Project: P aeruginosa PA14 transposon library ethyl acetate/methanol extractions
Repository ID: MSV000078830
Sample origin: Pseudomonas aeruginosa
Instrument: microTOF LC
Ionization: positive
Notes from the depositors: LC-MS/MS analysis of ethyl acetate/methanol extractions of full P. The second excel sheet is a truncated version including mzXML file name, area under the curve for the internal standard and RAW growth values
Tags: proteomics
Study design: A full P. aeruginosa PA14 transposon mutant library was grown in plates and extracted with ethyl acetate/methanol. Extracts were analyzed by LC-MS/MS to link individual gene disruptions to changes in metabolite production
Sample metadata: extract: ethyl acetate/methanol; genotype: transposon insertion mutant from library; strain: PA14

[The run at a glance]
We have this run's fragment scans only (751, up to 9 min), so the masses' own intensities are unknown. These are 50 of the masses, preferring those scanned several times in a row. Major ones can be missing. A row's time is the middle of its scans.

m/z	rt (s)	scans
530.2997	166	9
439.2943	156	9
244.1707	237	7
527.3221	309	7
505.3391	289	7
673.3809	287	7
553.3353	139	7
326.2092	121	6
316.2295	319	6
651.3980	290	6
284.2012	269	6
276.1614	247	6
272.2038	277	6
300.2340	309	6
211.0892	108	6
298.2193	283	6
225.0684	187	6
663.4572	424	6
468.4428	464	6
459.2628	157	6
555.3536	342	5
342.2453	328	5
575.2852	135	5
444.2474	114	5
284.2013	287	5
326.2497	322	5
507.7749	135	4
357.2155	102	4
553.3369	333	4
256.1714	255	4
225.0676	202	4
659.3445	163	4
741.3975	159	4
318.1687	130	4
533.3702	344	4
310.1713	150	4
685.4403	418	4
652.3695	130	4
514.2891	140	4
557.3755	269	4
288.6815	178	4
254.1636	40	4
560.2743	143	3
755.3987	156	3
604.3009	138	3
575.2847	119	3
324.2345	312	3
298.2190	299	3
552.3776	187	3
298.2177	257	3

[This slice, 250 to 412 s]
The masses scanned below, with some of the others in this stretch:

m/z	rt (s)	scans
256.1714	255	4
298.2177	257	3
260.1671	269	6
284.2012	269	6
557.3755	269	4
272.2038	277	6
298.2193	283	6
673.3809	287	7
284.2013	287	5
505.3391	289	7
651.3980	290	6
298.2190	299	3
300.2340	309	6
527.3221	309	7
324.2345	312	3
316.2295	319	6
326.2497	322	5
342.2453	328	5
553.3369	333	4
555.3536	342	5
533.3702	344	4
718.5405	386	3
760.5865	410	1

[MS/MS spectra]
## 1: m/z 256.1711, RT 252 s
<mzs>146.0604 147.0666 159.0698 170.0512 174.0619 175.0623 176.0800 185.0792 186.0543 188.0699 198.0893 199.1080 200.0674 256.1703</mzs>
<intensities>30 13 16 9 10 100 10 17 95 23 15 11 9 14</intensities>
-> Assigned ions: 198.0893 C13H12NO+, 146.0604 C9H8NO+. Best ion formula, uncertain: C17H22NO+. Much of the strong signal is not assigned to this ion.

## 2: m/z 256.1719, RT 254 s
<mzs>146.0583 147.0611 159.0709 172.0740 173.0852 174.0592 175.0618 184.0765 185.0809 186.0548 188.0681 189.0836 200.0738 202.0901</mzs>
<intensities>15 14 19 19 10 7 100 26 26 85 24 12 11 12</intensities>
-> Fragment formulas: 184.0765 C12H10NO+, 172.0740 C11H10NO+. Best ion formula, uncertain: C17H22NO+. Possibly formed in the source. Much of the strong signal is not assigned to this ion.

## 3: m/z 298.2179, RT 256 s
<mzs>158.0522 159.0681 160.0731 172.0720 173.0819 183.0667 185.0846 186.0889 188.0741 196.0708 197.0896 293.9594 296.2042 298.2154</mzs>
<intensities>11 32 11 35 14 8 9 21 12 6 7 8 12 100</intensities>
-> Composition C20H28NO+; not identified further.

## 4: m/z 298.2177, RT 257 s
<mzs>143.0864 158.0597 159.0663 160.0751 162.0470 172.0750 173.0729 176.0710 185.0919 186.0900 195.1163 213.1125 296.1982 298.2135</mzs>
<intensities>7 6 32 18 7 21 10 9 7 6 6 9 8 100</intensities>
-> Assigned product ions: 172.0750 C11H10NO+, 160.0751 C10H10NO+, 143.0864 C11H11+. Likely formula C20H27NO ([M+H]+, ion C20H28NO+). Likely class: Quinolines and derivatives.

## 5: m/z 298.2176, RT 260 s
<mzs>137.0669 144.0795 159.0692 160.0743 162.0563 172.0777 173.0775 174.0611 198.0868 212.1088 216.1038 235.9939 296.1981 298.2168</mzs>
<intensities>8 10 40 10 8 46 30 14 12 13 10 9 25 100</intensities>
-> Fragments: 212.1088 C14H14NO+, 144.0795 C10H10N+. Best ion formula, uncertain: C20H28NO+.

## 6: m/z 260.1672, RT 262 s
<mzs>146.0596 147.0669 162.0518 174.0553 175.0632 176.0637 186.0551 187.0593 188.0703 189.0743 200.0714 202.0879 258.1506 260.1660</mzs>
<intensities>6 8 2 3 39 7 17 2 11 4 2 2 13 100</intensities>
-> Fragment formulas: 188.0703 C11H10NO2+, 146.0596 C9H8NO+. Likely formula C16H21NO2 ([M+H]+, ion C16H22NO2+).
Possible structures for C16H21NO2 [M+H]+ (probability): 2-heptyl-3-hydroxy-4(1H)-Quinolone, CCCCCCCc1nc2ccccc2c(O)c1O: 0.38; none of these: 0.62

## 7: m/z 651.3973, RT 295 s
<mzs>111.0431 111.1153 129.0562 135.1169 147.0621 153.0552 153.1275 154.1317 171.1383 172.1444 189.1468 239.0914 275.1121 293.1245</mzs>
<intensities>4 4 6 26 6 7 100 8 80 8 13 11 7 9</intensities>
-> Assigned product ions: 171.1383 C10H19O2+, 153.1275 C10H17O+, 135.1169 C10H15+. Composition C32H59O13+; not identified further. Likely class: Fatty Acyls.

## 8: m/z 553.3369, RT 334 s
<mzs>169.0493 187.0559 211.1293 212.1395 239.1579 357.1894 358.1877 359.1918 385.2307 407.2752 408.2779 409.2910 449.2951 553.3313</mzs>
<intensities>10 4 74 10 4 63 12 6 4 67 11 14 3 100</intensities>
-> Assigned product ions: 211.1293 C10H20NaO3+, 169.0493 C8H9O4+. Likely formula C28H50O9 ([M+Na]+, ion C28H50NaO9+). Likely class: Fatty Acyls.
Possible structures for C28H50O9 [M+Na]+ (probability): CCCCCCC=CCC(CC(=O)OC(CCCCCCC)CC(=O)O)OC1OC(C)C(O)C(O)C1O: 0.12; CCCCCCCC=CC(CC(=O)O)OC(=O)CC(CCCCCCC)OC1OC(C)C(O)C(O)C1O (in silico): 0.11; none of these: 0.77

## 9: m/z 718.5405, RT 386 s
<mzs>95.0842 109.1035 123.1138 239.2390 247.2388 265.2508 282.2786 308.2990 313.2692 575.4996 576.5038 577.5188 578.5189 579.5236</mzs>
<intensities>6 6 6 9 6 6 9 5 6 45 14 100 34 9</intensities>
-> Fragment formulas: 577.5188 C37H69O4+, 282.2786 C18H36NO+, 265.2508 C18H33O+, 239.2390 C16H31O+, 95.0842 C7H11+. Composition C39H77NO8P+; not identified further. Likely class: Glycerophospholipids.

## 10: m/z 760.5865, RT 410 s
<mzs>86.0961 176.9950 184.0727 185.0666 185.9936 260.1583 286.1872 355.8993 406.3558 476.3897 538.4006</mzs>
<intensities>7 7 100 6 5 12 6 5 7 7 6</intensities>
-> Fragment formulas: 184.0727 C5H15NO4P+, 176.9950 C5H6O5P+, 86.0961 C5H12N+. Likely formula C42H82NO8P ([M+H]+, ion C42H83NO8P+).

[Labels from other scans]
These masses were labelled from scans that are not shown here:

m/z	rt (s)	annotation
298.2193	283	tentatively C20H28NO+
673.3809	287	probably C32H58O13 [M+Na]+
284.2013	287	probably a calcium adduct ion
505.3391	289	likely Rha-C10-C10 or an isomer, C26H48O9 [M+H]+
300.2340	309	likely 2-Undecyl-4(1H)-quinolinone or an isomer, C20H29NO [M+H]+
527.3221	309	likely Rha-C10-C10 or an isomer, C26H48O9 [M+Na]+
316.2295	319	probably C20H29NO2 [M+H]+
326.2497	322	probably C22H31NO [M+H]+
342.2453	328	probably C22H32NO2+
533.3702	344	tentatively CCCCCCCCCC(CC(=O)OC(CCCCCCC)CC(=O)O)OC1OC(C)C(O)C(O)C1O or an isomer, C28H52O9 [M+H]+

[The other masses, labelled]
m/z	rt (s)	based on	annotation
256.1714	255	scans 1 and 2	tentatively C17H22NO+ (the spectrum may be mixed)
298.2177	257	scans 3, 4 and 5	probably C20H27NO [M+H]+
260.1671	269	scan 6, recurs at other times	probably C16H21NO2 [M+H]+ (perhaps background, or a peak's tail)
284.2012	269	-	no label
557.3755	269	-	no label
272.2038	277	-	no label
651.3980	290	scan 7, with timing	probably [M+H]+ of the molecule that gives 673.3809 (C32H58O13)
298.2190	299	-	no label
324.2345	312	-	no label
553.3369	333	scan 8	probably C28H50O9 [M+Na]+
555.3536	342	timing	probably [M+Na]+ of the molecule that gives 533.3702 (C28H52O9)
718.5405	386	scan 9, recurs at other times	C39H77NO8P+ (perhaps background, or a peak's tail)
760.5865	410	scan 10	probably C42H82NO8P [M+H]+

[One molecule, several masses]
- At 287 s, 2 masses probably come from one molecule, C32H58O13: 673.3809 [M+Na]+ and 651.3980 [M+H]+.
- At 344 s, 2 masses probably come from one molecule, tentatively CCCCCCCCCC(CC(=O)OC(CCCCCCC)CC(=O)O)OC1OC(C)C(O)C(O)C1O or an isomer (C28H52O9): 533.3702 [M+H]+ and 555.3536 [M+Na]+.